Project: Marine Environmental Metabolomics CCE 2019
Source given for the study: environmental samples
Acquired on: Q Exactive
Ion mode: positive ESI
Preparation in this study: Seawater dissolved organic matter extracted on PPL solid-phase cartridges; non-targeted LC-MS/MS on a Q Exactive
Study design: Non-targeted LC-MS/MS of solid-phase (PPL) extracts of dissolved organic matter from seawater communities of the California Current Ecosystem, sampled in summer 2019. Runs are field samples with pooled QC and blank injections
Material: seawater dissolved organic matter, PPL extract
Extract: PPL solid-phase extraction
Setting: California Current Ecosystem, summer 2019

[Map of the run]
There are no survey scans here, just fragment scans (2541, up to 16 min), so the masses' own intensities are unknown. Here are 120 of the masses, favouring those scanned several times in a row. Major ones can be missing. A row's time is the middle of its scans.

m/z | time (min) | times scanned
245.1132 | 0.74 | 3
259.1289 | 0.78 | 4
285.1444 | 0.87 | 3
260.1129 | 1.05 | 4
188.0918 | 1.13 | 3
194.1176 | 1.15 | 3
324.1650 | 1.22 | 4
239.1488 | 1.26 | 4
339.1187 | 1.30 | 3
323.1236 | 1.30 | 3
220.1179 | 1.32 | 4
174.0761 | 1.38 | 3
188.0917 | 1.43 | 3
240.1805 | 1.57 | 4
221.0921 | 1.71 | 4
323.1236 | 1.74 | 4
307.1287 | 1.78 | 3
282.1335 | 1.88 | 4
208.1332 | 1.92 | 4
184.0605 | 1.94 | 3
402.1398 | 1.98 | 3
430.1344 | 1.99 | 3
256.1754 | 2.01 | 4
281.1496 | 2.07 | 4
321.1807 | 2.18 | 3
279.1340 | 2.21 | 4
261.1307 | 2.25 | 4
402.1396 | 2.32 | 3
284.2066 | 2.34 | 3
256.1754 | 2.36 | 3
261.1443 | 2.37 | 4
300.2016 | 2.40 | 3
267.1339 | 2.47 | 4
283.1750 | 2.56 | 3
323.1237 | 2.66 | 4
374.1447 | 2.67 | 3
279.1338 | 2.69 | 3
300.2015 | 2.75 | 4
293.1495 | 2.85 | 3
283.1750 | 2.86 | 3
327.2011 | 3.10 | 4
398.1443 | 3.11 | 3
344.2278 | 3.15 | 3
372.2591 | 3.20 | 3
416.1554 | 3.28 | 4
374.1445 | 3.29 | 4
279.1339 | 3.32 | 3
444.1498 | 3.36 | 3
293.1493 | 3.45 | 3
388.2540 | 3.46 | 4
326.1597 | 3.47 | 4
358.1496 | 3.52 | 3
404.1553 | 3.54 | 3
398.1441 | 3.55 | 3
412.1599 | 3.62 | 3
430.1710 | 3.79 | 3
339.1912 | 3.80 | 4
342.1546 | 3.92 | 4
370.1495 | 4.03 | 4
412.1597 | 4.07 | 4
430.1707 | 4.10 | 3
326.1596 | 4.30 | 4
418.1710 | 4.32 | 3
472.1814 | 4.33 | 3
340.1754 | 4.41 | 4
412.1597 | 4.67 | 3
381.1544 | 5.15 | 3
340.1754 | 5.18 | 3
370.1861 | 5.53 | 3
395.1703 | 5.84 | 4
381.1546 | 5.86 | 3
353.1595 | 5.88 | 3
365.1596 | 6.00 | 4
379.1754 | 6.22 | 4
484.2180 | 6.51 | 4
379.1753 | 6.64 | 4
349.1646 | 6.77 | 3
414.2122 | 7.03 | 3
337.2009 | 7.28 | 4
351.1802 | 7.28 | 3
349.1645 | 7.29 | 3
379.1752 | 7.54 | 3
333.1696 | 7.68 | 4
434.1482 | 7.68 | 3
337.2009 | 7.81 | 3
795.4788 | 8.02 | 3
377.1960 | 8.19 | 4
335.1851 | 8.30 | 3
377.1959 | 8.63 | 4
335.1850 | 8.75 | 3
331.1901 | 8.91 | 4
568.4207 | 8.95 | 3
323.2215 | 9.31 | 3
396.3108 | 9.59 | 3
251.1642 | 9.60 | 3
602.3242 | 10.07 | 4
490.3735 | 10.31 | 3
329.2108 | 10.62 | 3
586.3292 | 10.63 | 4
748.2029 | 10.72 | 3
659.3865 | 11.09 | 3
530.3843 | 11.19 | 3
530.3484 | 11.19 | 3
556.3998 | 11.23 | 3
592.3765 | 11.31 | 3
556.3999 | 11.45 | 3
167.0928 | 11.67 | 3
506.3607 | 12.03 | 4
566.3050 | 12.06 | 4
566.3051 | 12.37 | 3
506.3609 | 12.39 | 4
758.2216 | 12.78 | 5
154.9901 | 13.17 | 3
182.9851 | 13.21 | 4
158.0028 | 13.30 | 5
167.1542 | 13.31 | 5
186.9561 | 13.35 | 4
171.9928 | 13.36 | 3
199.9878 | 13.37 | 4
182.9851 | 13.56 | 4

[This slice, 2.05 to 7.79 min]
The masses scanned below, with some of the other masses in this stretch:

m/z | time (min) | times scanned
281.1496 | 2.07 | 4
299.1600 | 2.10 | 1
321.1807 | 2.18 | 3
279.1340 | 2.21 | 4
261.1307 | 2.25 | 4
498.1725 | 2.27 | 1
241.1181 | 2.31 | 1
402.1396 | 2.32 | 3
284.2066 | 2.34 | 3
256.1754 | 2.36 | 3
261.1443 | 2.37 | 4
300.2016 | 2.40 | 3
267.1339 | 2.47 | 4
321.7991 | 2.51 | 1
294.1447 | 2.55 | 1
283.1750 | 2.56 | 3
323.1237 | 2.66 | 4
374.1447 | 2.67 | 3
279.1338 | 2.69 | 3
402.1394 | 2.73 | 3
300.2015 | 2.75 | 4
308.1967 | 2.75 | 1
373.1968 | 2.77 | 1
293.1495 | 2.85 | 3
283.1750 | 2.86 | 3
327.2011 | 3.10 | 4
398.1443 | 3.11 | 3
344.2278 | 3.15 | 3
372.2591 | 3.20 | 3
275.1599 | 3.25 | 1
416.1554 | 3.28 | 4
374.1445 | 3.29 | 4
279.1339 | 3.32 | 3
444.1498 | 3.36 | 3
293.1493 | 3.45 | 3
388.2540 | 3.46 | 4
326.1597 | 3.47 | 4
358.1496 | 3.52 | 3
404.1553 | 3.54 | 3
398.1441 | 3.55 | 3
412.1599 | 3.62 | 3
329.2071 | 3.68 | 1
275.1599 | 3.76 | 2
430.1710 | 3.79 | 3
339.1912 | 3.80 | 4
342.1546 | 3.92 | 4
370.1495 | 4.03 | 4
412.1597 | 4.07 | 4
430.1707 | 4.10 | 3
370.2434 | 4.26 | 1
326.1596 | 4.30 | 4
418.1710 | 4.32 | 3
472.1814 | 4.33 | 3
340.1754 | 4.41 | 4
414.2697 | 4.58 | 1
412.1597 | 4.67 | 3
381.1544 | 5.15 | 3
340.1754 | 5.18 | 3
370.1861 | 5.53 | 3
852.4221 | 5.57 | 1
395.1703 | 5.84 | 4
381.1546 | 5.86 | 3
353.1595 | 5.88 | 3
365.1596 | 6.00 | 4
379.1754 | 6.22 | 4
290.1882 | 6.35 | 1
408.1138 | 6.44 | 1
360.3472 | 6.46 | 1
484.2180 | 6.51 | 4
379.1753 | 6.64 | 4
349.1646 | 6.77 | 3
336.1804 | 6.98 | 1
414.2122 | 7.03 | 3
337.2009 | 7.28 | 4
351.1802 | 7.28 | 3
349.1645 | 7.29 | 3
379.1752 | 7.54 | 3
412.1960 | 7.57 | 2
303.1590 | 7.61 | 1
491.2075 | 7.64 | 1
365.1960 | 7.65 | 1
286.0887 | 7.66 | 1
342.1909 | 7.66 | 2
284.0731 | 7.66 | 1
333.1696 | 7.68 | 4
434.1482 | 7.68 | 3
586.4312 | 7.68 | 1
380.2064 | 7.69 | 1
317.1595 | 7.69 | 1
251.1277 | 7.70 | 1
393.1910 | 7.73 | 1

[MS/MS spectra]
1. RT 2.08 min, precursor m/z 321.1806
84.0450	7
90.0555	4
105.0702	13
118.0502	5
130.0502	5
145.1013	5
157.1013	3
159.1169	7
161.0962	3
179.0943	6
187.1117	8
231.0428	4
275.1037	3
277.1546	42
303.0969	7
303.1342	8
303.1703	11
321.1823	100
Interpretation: Tentative composition C17H25N2O4+.
Fragment ions: 84.0450 C4H6NO+; 90.0555 C3H8NO2+; 105.0702 C8H9+; 118.0502 C4H8NO3+; 130.0502 C5H8NO3+ (C12H17NO lost); 157.1013 C12H13+ (C5H12N2O4 lost); 159.1169 C12H15+ (C5H10N2O4 lost); 161.0962 C11H13O+ (C6H12N2O3 lost); 179.0943 C10H13NO2+•; 187.1117 C13H15O+ (C4H10N2O3 lost); 277.1546 C15H21N2O3+ (C2H4O lost); 303.1703 C17H23N2O3+ (H2O lost); 321.1823 C17H25N2O4+ precursor

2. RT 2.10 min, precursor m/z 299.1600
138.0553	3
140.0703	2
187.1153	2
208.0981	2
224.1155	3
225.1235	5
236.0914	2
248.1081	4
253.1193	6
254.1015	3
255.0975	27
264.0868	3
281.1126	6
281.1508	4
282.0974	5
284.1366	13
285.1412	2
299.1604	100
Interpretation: Likely formula C14H22N2O5 ([M+H]+, ion C14H23N2O5+).
Fragment ions: 138.0553 C7H8NO2+ (C7H15NO3 lost); 140.0703 C7H10NO2+ (C7H13NO3 lost); 208.0981 C11H14NO3+ (C3H9NO2 lost); 225.1235 C11H17N2O3+ (C3H6O2 lost); 253.1193 C12H17N2O4+ (C2H6O lost); 255.0975 C11H15N2O5+ (C3H8 lost); 281.1508 C14H21N2O4+ (H2O lost); 284.1366 C13H20N2O5+•; 299.1604 C14H23N2O5+ precursor

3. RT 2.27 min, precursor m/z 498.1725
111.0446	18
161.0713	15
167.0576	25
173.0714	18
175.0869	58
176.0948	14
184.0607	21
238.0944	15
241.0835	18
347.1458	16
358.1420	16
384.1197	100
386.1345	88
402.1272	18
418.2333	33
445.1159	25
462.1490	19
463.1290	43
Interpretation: By mass alone: 111.0446 C6H7O2+. No confident formula. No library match.

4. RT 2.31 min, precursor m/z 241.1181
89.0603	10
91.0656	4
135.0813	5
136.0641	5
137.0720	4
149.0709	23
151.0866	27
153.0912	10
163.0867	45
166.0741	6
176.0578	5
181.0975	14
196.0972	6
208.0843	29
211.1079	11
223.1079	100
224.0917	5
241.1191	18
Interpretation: Likely formula C11H16N2O4 ([M+H]+, ion C11H17N2O4+). Likely class: Benzene and substituted derivatives.
Fragment ions: 89.0603 C4H9O2+ (C7H8N2O2 lost); 135.0813 C9H11O+ (C2H6N2O3 lost); 149.0709 C8H9N2O+ (C3H8O3 lost); 151.0866 C8H11N2O+ (C3H6O3 lost); 153.0912 C9H13O2+ (C2H4N2O2 lost); 163.0867 C9H11N2O+ (C2H6O3 lost); 181.0975 C9H13N2O2+ (C2H4O2 lost); 196.0972 C10H14NO3+ (CH3NO lost); 208.0843 C10H12N2O3+•; 211.1079 C10H15N2O3+ (CH2O lost); 223.1079 C11H15N2O3+ (H2O lost); 224.0917 C11H14NO4+ (NH3 lost); 241.1191 C11H17N2O4+ precursor

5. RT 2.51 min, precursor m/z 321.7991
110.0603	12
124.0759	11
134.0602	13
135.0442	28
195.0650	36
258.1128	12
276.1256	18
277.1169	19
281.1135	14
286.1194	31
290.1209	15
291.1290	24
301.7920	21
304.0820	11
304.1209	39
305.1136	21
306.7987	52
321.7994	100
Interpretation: By mass alone: 110.0603 C6H8NO+. No confident formula. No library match.

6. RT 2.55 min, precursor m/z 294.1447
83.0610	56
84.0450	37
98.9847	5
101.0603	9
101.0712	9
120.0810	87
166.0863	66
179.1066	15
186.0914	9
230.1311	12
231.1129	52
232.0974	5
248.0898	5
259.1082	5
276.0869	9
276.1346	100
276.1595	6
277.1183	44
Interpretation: Tentatively Gln-Phe, NC(=O)CCC(N)C(=O)NC(Cc1ccccc1)C(=O)O or a related isomer (C14H19N3O4, [M+H]+). Likely class: Carboxylic acids and derivatives.
Fragment ions: 83.0610 C4H7N2+; 84.0450 C4H6NO+; 101.0603 C5H9O2+ (C9H11N3O2 lost); 101.0712 C4H9N2O+ (C10H11NO3 lost); 120.0810 C8H10N+ (C6H10N2O4 lost); 166.0863 C9H12NO2+ (C5H8N2O2 lost); 179.1066 C11H15O2+ (C3H5N3O2 lost); 186.0914 C12H12NO+ (C2H8N2O3 lost); 231.1129 C13H15N2O2+ (CH5NO2 lost); 232.0974 C13H14NO3+ (CH6N2O lost); 259.1082 C14H15N2O3+ (H2O + NH3 lost); 276.1346 C14H18N3O3+ (H2O lost); 277.1183 C14H17N2O4+ (NH3 lost)

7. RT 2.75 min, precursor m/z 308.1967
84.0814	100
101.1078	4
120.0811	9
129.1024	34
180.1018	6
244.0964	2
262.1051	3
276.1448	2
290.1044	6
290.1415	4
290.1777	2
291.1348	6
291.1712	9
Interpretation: Ranked ion formulas (unconfirmed): C16H26N3O3+, score 0.92. The first would be C16H25N3O3 as [M+H]+. If C16H26N3O3+: assigned ions: 291.1712 C16H23N2O3+, 180.1018 C10H14NO2+, 129.1024 C6H13N2O+, 120.0811 C8H10N+, 101.1078 C5H13N2+, 84.0814 C5H10N+. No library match.

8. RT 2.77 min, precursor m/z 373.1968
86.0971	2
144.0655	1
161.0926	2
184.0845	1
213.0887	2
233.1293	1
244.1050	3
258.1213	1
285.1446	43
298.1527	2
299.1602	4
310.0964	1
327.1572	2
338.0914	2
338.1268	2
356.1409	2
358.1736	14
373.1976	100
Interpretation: Likely formula C17H28N2O7 ([M+H]+, ion C17H29N2O7+). Likely class: Carboxylic acids and derivatives.
Fragment ions: 285.1446 C13H21N2O5+ (C4H8O2 lost); 299.1602 C14H23N2O5+ (C3H6O2 lost); 358.1736 C16H26N2O7+•; 373.1976 C17H29N2O7+ precursor

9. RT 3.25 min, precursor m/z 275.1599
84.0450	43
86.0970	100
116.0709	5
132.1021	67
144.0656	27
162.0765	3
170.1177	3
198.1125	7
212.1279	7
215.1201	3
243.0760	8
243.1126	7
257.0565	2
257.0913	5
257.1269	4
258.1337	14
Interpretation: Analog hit: gamma-Glutamylleucine | CC(C)CC(NC(=O)CCC(N)C(=O)O)C(=O)O | [M+H]+ | delta +14.0157 | +CH2. (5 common, 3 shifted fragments) Likely C12H22N2O5, observed as [M+H]+. Suggests one more CH2 (methylated form or homolog). The formula is firmer than the structure.
Fragment ions: 84.0450 C4H6NO+ (C8H17NO4 lost); 86.0970 C5H12N+ (C7H11NO5 lost); 116.0709 C5H10NO2+ (C7H13NO3 lost); 132.1021 C6H14NO2+ (C6H9NO3 lost); 144.0656 C6H10NO3+ (C6H13NO2 lost); 170.1177 C9H16NO2+ (C3H7NO3 lost); 198.1125 C10H16NO3+ (C2H7NO2 lost); 212.1279 C11H18NO3+ (CH5NO2 lost); 258.1337 C12H20NO5+ (NH3 lost)

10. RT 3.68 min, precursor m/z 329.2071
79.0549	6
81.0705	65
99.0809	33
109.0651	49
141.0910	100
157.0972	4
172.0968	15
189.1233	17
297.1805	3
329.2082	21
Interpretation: Best formula C16H28N2O5 as [M+H]+; not identified further.
Fragment ions: 79.0549 C6H7+; 81.0705 C6H9+; 99.0809 C6H11O+; 109.0651 C7H9O+; 141.0910 C8H13O2+ (C8H16N2O3 lost); 157.0972 C7H13N2O2+ (C9H16O3 lost); 172.0968 C8H14NO3+ (C8H15NO2 lost); 189.1233 C8H17N2O3+ (C8H12O2 lost); 329.2082 C16H29N2O5+ precursor

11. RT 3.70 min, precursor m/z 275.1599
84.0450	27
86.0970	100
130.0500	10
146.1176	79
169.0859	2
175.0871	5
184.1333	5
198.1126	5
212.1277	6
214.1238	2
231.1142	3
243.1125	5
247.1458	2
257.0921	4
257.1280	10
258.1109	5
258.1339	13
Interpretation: Level 3: related to the [M+H]+ ion of gamma-Glutamylleucine, CC(C)CC(NC(=O)CCC(N)C(=O)O)C(=O)O, with +CH2 (+14.0157 Da). (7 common, 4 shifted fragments) Likely C12H22N2O5, observed as [M+H]+. Reads as one more CH2 (methylated form or homolog). The formula is firmer than the structure.
Fragment ions: 84.0450 C4H6NO+ (C8H17NO4 lost); 86.0970 C5H12N+ (C7H11NO5 lost); 130.0500 C5H8NO3+ (C7H15NO2 lost); 146.1176 C7H16NO2+ (C5H7NO3 lost); 169.0859 C9H13O3+ (C3H10N2O2 lost); 184.1333 C10H18NO2+ (C2H5NO3 lost); 198.1126 C10H16NO3+ (C2H7NO2 lost); 258.1339 C12H20NO5+ (NH3 lost)

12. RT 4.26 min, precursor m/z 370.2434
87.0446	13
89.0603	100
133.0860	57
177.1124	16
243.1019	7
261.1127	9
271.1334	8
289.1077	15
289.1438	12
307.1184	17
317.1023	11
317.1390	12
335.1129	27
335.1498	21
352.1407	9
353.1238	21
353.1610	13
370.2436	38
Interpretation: Likely formula C16H32O8 ([M+NH4]+, ion C16H36NO8+).
Fragment ions: 87.0446 C4H7O2+; 89.0603 C4H9O2+; 133.0860 C6H13O3+; 177.1124 C8H17O4+ (C8H19NO4 lost); 370.2436 C16H36NO8+ precursor

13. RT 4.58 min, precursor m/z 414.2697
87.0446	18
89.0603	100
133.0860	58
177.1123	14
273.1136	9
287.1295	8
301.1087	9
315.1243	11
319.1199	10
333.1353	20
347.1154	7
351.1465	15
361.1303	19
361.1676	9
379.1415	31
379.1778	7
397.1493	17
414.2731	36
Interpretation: Likely formula C18H36O9 ([M+NH4]+, ion C18H40NO9+).
Structure candidates for C18H36O9 [M+NH4]+, most likely first: C=COCCOCCOCCOCCOCCOCCOCCOCCO 0.27; something else 0.73
Fragment ions: 87.0446 C4H7O2+; 89.0603 C4H9O2+; 133.0860 C6H13O3+; 177.1123 C8H17O4+; 414.2731 C18H40NO9+ precursor

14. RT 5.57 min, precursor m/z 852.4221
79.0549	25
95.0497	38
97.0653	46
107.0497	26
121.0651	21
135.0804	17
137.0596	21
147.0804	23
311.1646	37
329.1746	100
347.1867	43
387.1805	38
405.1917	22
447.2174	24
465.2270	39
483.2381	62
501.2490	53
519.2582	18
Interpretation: By mass alone: 147.0804 C10H11O+, 135.0804 C9H11O+, 121.0651 C8H9O+, 107.0497 C7H7O+, 97.0653 C6H9O+, 95.0497 C6H7O+, 79.0549 C6H7+. No confident formula. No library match.

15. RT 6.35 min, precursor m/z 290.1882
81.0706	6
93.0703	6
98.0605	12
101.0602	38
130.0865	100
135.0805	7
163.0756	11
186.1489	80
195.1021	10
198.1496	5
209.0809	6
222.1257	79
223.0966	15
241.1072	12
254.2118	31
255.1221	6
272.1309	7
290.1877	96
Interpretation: Neutral losses: HCl to 254.2118, C5H8 to 222.1257. By mass alone: 135.0805 C9H11O+, 130.0865 C6H12NO2+, 101.0602 C5H9O2+, 98.0605 C5H8NO+, 93.0703 C7H9+, 81.0706 C6H9+. Ranked ion formulas (unconfirmed): C14H29NO3P+, score 0.25. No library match.

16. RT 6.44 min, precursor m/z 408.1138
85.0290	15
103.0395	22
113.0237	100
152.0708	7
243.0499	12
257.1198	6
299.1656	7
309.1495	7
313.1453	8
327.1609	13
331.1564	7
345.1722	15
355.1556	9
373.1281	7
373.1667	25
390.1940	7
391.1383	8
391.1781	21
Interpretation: Likely formula C15H18O12 ([M+NH4]+, ion C15H22NO12+).
Fragment ions: 85.0290 C4H5O2+; 103.0395 C4H7O3+; 113.0237 C5H5O3+; 152.0708 C8H10NO2+; 243.0499 C10H11O7+ (C5H11NO5 lost)

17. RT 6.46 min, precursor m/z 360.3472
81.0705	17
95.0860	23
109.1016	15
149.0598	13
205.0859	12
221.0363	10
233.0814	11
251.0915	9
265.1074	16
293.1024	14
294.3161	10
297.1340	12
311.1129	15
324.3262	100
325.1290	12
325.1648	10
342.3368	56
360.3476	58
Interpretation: Likely formula C21H45NO3 ([M+H]+, ion C21H46NO3+).
Fragment ions: 81.0705 C6H9+; 95.0860 C7H11+; 109.1016 C8H13+; 294.3161 C20H40N+; 324.3262 C21H42NO+ (2 H2O lost); 342.3368 C21H44NO2+ (H2O lost); 360.3476 C21H46NO3+ precursor

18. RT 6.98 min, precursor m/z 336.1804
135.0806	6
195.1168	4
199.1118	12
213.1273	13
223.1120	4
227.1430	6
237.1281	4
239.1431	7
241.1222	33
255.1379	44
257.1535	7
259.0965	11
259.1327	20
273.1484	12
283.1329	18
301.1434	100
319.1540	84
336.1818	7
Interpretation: Level 3: related to the [M+NH4]+ ion of 11a-Hydroxy-4,4,9-trimethyl-9-vinyl-1,2,3,4,9,10,11,11a-octahydrodibenzo[c,e]oxepine-5,7-dione, C=CC1(C)C=C2C(=O)OC(=O)C3=C(CCCC3(C)C)C2(O)CC1, with +O -CH2 (+1.9793 Da). (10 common, 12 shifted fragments) Formula C18H22O5, [M+NH4]+. The link is tentative.
Fragment ions: 195.1168 C15H15+; 199.1118 C14H15O+ (C4H11NO4 lost); 227.1430 C16H19O+ (C2H7NO4 lost); 237.1281 C17H17O+; 239.1431 C17H19O+; 241.1222 C16H17O2+; 255.1379 C17H19O2+; 257.1535 C17H21O2+ (CH5NO3 lost); 273.1484 C17H21O3+ (CH5NO2 lost); 283.1329 C18H19O3+ (2 H2O + NH3 lost); 301.1434 C18H21O4+ (H2O + NH3 lost); 319.1540 C18H23O5+ (NH3 lost); 336.1818 C18H26NO5+ precursor

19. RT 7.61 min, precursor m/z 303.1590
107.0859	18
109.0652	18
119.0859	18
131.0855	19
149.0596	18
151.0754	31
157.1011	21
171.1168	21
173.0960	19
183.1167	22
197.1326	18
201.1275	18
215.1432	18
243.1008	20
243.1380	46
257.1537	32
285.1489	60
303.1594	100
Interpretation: Composition C18H23O4+; not identified further.
Fragment ions: 107.0859 C8H11+ (C10H12O4 lost); 109.0652 C7H9O+ (C11H14O3 lost); 119.0859 C9H11+ (C9H12O4 lost); 131.0855 C10H11+ (C8H12O4 lost); 149.0596 C9H9O2+ (C9H14O2 lost); 151.0754 C9H11O2+ (C9H12O2 lost); 157.1011 C12H13+ (C6H10O4 lost); 171.1168 C13H15+ (C5H8O4 lost); 173.0960 C12H13O+ (C6H10O3 lost); 183.1167 C14H15+ (C4H8O4 lost); 197.1326 C15H17+ (C3H6O4 lost); 201.1275 C14H17O+ (C4H6O3 lost); 215.1432 C15H19O+ (C3H4O3 lost); 243.1380 C16H19O2+ (C2H4O2 lost); 257.1537 C17H21O2+ (CH2O2 lost); 285.1489 C18H21O3+ (H2O lost); 303.1594 C18H23O4+ precursor

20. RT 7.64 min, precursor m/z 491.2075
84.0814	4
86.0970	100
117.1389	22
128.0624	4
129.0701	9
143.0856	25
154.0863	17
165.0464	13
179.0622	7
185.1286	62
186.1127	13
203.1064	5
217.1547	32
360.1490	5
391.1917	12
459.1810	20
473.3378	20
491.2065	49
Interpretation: Tentative composition C23H37Cl2N2O5+.
Fragment ions: 84.0814 C5H10N+; 86.0970 C5H12N+; 117.1389 C6H17N2+; 129.0701 C10H9+; 143.0856 C11H11+; 154.0863 C8H12NO2+; 165.0464 C10H10Cl+; 179.0622 C11H12Cl+; 185.1286 C9H17N2O2+; 186.1127 C9H16NO3+; 203.1064 C13H15O2+; 217.1547 C10H21N2O3+; 391.1917 C19H33Cl2N2O2+ (C4H4O3 lost); 491.2065 C23H37Cl2N2O5+ precursor

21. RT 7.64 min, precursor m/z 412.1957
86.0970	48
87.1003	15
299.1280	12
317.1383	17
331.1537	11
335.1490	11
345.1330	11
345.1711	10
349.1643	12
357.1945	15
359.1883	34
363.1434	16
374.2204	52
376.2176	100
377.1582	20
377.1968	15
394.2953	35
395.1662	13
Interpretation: Tentative composition C20H30NO8+. This scan alone may not settle the call. Much of the strong signal is not assigned to this ion.

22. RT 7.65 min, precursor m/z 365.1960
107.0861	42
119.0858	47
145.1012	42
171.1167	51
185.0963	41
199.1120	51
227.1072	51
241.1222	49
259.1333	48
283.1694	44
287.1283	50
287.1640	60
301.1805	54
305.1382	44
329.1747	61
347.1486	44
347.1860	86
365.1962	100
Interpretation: Likely formula C20H28O6 ([M+H]+, ion C20H29O6+).
Fragment ions: 107.0861 C8H11+; 119.0858 C9H11+; 171.1167 C13H15+ (C7H14O6 lost); 185.0963 C13H13O+ (C7H16O5 lost); 199.1120 C14H15O+ (C6H14O5 lost); 259.1333 C16H19O3+ (C4H10O3 lost); 283.1694 C19H23O2+; 287.1283 C17H19O4+; 287.1640 C18H23O3+ (C2H6O3 lost); 301.1805 C19H25O3+ (CH2O2 + H2O lost); 305.1382 C17H21O5+ (C3H8O lost); 329.1747 C20H25O4+ (2 H2O lost); 347.1860 C20H27O5+ (H2O lost); 365.1962 C20H29O6+ precursor

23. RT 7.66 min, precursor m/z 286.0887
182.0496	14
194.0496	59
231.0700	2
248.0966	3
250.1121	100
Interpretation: Likely formula C11H16ClN5S ([M+H]+, ion C11H17ClN5S+).
Fragment ions: 182.0496 C6H8N5S+ (C5H9Cl lost); 194.0496 C7H8N5S+ (C4H9Cl lost); 250.1121 C11H16N5S+ (HCl lost)

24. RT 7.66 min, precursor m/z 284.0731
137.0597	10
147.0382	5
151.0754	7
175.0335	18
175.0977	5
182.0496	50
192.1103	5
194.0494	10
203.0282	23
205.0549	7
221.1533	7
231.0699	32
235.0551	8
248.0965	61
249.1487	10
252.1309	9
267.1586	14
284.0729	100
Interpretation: Likely formula C11H14ClN5S ([M+H]+, ion C11H15ClN5S+).
Fragment ions: 175.0335 C9H7N2S+ (C2H8ClN3 lost); 175.0977 C9H11N4+ (C2H4ClNS lost); 182.0496 C6H8N5S+ (C5H7Cl lost); 203.0282 C7H10ClN3S+•; 205.0549 C9H9N4S+ (C2H6ClN lost); 248.0965 C11H14N5S+ (HCl lost); 284.0729 C11H15ClN5S+ precursor

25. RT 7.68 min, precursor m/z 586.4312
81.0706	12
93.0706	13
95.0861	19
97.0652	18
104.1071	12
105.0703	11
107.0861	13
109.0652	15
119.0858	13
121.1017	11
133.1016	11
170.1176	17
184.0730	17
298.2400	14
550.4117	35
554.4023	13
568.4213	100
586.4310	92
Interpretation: Tentative composition C32H60NO8+.
Fragment ions: 81.0706 C6H9+; 93.0706 C7H9+; 95.0861 C7H11+; 97.0652 C6H9O+; 104.1071 C5H14NO+; 105.0703 C8H9+; 107.0861 C8H11+; 109.0652 C7H9O+; 119.0858 C9H11+; 121.1017 C9H13+; 133.1016 C10H13+; 170.1176 C9H16NO2+; 550.4117 C32H56NO6+ (2 H2O lost); 568.4213 C32H58NO7+ (H2O lost); 586.4310 C32H60NO8+ precursor

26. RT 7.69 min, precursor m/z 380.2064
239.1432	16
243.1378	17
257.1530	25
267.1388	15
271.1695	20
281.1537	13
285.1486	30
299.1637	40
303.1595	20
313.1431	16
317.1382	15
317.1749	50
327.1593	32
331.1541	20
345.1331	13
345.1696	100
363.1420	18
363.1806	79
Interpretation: Likely formula C20H26O6 ([M+NH4]+, ion C20H30NO6+).
Fragment ions: 239.1432 C17H19O+; 243.1378 C16H19O2+ (C4H11NO4 lost); 267.1388 C18H19O2+; 271.1695 C18H23O2+ (C2H7NO4 lost); 281.1537 C19H21O2+; 285.1486 C18H21O3+; 303.1595 C18H23O4+ (C2H7NO2 lost); 317.1749 C19H25O4+ (CH5NO2 lost); 327.1593 C20H23O4+ (2 H2O + NH3 lost); 331.1541 C19H23O5+; 345.1696 C20H25O5+ (H2O + NH3 lost); 363.1806 C20H27O6+ (NH3 lost)

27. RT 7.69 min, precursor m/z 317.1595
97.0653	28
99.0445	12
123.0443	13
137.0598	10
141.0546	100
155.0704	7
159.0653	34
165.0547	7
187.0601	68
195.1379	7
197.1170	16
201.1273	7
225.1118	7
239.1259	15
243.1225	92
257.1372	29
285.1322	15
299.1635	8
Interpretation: Likely formula C15H24O7 ([M+H]+, ion C15H25O7+).
Fragment ions: 97.0653 C6H9O+; 99.0445 C5H7O2+; 123.0443 C7H7O2+ (C8H18O5 lost); 137.0598 C8H9O2+ (C7H16O5 lost); 141.0546 C7H9O3+ (C8H16O4 lost); 155.0704 C8H11O3+ (C7H14O4 lost); 159.0653 C7H11O4+ (C8H14O3 lost); 165.0547 C9H9O3+; 187.0601 C8H11O5+ (C7H14O2 lost); 195.1379 C12H19O2+ (C3H6O5 lost); 197.1170 C11H17O3+ (C4H8O4 lost); 201.1273 C14H17O+; 225.1118 C12H17O4+ (C3H8O3 lost); 243.1225 C12H19O5+ (C3H6O2 lost)

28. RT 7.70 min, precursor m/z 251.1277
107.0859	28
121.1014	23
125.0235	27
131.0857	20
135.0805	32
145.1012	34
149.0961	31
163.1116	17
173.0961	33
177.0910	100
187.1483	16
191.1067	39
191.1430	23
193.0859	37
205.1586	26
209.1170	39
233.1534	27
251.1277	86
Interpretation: Composition C14H19O4+; not identified further.
Structure candidates for C14H18O4 [M+H]+, most likely first: CCC=CC=CC1(C)OC(OC)=C(C(C)=O)C1=O 0.07; CCC=CC=CC1(C)OC(C)=C(C(=O)OC)C1=O 0.07; something else 0.86
Fragment ions: 107.0859 C8H11+ (C6H8O4 lost); 121.1014 C9H13+ (C5H6O4 lost); 125.0235 C6H5O3+ (C8H14O lost); 131.0857 C10H11+ (C4H8O4 lost); 135.0805 C9H11O+ (C5H8O3 lost); 149.0961 C10H13O+ (C4H6O3 lost); 163.1116 C11H15O+ (C3H4O3 lost); 173.0961 C12H13O+ (C2H6O3 lost); 177.0910 C11H13O2+ (C3H6O2 lost); 191.1067 C12H15O2+ (C2H4O2 lost); 193.0859 C11H13O3+ (C3H6O lost); 209.1170 C12H17O3+ (C2H2O lost); 251.1277 C14H19O4+ precursor

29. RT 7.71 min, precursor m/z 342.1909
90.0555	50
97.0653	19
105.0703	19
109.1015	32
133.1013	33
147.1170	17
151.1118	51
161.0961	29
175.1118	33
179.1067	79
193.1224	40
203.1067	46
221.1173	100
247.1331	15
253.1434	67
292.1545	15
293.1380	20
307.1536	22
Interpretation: Composition C17H28NO6+; not identified further.
Fragment ions: 90.0555 C3H8NO2+; 97.0653 C6H9O+; 105.0703 C8H9+; 109.1015 C8H13+; 133.1013 C10H13+; 147.1170 C11H15+ (C6H13NO6 lost); 151.1118 C10H15O+ (C7H13NO5 lost); 161.0961 C11H13O+ (C6H15NO5 lost); 175.1118 C12H15O+ (C5H13NO5 lost); 179.1067 C11H15O2+ (C6H13NO4 lost); 193.1224 C12H17O2+ (C5H11NO4 lost); 221.1173 C13H17O3+ (C4H11NO3 lost); 247.1331 C15H19O3+; 253.1434 C14H21O4+ (C3H7NO2 lost); 292.1545 C16H22NO4+

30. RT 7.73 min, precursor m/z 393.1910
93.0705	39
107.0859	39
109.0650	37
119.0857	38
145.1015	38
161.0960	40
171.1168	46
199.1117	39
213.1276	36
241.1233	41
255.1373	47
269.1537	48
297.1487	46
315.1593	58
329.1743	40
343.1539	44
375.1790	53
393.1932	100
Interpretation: Likely formula C21H28O7 ([M+H]+, ion C21H29O7+).
Fragment ions: 93.0705 C7H9+; 107.0859 C8H11+; 109.0650 C7H9O+; 119.0857 C9H11+; 161.0960 C11H13O+; 171.1168 C13H15+; 199.1117 C14H15O+ (C7H14O6 lost); 213.1276 C15H17O+ (C6H12O6 lost); 241.1233 C16H17O2+ (C5H12O5 lost); 269.1537 C18H21O2+ (C3H8O5 lost); 297.1487 C19H21O3+; 315.1593 C19H23O4+ (C2H6O3 lost); 343.1539 C20H23O5+; 393.1932 C21H29O7+ precursor

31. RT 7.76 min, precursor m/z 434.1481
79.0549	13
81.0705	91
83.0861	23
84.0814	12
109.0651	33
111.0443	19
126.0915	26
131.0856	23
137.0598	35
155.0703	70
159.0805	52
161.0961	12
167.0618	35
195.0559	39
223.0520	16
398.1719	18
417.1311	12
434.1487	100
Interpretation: Ranked ion formulas (unconfirmed): C18H28NO9S+, score 0.63; C21H25ClN3O5+, score 0.17. If C18H28NO9S+: fragment formulas: 161.0961 C11H13O+, 159.0805 C11H11O+, 155.0703 C8H11O3+, 137.0598 C8H9O2+, 131.0856 C10H11+, 126.0915 C7H12NO+, 111.0443 C6H7O2+, 109.0651 C7H9O+, 84.0814 C5H10N+, 83.0861 C6H11+, 81.0705 C6H9+, 79.0549 C6H7+. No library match.

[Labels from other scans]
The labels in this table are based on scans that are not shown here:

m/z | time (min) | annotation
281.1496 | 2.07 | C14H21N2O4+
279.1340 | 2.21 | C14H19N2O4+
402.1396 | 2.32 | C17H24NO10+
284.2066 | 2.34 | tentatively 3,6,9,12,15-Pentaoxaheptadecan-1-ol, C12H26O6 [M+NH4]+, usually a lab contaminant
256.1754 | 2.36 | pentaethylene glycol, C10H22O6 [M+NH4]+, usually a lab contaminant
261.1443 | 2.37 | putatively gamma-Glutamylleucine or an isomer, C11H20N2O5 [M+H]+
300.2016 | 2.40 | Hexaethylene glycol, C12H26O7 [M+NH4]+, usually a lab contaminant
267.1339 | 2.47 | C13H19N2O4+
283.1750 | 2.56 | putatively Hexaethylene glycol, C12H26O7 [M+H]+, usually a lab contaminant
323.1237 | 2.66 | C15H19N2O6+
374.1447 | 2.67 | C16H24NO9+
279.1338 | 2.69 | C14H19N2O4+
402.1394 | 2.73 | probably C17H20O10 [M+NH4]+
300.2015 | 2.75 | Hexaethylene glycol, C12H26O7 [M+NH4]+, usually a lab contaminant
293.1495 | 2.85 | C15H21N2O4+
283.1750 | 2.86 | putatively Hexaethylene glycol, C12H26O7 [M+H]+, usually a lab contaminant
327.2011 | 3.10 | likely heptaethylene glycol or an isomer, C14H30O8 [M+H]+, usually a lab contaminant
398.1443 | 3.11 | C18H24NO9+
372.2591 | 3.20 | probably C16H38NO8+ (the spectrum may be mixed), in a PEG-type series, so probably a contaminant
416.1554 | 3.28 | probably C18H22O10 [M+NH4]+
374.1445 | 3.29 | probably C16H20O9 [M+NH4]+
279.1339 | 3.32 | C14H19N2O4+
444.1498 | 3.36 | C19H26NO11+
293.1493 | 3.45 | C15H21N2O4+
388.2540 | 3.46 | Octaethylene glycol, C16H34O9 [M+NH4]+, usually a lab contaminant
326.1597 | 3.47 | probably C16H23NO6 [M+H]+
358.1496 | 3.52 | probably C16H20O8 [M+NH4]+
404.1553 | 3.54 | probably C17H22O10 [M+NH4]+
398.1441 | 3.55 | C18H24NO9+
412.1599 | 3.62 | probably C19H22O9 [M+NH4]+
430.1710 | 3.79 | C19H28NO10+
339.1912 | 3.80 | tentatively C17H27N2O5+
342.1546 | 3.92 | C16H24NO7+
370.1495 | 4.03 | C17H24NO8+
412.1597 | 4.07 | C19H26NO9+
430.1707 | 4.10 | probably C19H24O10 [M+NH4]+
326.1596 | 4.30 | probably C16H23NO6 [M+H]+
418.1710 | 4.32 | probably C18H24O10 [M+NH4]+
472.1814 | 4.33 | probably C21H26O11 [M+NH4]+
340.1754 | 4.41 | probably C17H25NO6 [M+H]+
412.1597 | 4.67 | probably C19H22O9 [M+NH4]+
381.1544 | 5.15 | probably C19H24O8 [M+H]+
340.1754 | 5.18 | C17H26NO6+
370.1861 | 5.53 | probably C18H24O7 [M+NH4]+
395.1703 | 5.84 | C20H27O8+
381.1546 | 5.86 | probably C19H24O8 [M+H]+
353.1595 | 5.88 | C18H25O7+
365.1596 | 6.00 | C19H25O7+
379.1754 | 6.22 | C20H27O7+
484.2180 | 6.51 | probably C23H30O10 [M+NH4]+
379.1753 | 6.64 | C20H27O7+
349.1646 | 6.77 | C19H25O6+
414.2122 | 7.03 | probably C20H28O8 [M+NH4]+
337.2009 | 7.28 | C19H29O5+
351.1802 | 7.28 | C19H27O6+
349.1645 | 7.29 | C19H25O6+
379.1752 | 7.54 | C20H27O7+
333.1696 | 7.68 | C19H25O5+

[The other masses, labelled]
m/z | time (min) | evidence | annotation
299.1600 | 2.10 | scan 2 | probably C14H22N2O5 [M+H]+
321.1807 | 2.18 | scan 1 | tentatively C17H25N2O4+
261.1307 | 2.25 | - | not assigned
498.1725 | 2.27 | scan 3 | not assigned
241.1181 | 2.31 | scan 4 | probably C11H16N2O4 [M+H]+
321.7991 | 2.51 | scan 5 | not assigned
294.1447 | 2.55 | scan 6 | tentatively Gln-Phe or an isomer, C14H19N3O4 [M+H]+
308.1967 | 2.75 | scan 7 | not assigned
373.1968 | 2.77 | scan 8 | probably C17H28N2O7 [M+H]+
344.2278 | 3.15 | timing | probably [M+NH4]+ of the molecule that gives 327.2011 (likely heptaethylene glycol or an isomer), usually a lab contaminant
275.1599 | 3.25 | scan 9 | probably C12H22N2O5 [M+H]+
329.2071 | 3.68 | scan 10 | probably C16H28N2O5 [M+H]+
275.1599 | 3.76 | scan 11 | probably C12H22N2O5 [M+H]+
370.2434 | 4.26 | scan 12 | probably C16H32O8 [M+NH4]+
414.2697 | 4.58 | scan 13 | probably C18H36O9 [M+NH4]+
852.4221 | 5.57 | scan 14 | not assigned
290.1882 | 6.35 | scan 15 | not assigned
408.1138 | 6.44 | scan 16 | probably C15H18O12 [M+NH4]+
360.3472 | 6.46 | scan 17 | probably C21H45NO3 [M+H]+
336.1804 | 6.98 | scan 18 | probably C18H22O5 [M+NH4]+
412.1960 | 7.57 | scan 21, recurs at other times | tentatively C20H30NO8+ (the spectrum may be mixed) (perhaps background, or a peak's tail)
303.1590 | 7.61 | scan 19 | C18H23O4+
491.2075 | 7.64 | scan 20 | tentatively C23H37Cl2N2O5+
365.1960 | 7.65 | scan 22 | probably C20H28O6 [M+H]+
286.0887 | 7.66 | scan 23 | probably C11H16ClN5S [M+H]+
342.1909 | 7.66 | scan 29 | C17H28NO6+
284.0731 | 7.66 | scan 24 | probably C11H14ClN5S [M+H]+
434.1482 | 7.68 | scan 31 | not assigned
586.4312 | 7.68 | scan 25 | tentatively C32H60NO8+
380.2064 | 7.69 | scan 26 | probably C20H26O6 [M+NH4]+
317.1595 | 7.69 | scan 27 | probably C15H24O7 [M+H]+
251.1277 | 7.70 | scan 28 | C14H19O4+
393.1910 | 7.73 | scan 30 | probably C21H28O7 [M+H]+

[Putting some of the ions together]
- At 3.10 min, 2 masses probably come from one molecule, likely heptaethylene glycol or an isomer (C14H30O8), usually a lab contaminant: 327.2011 [M+H]+ and 344.2278 [M+NH4]+.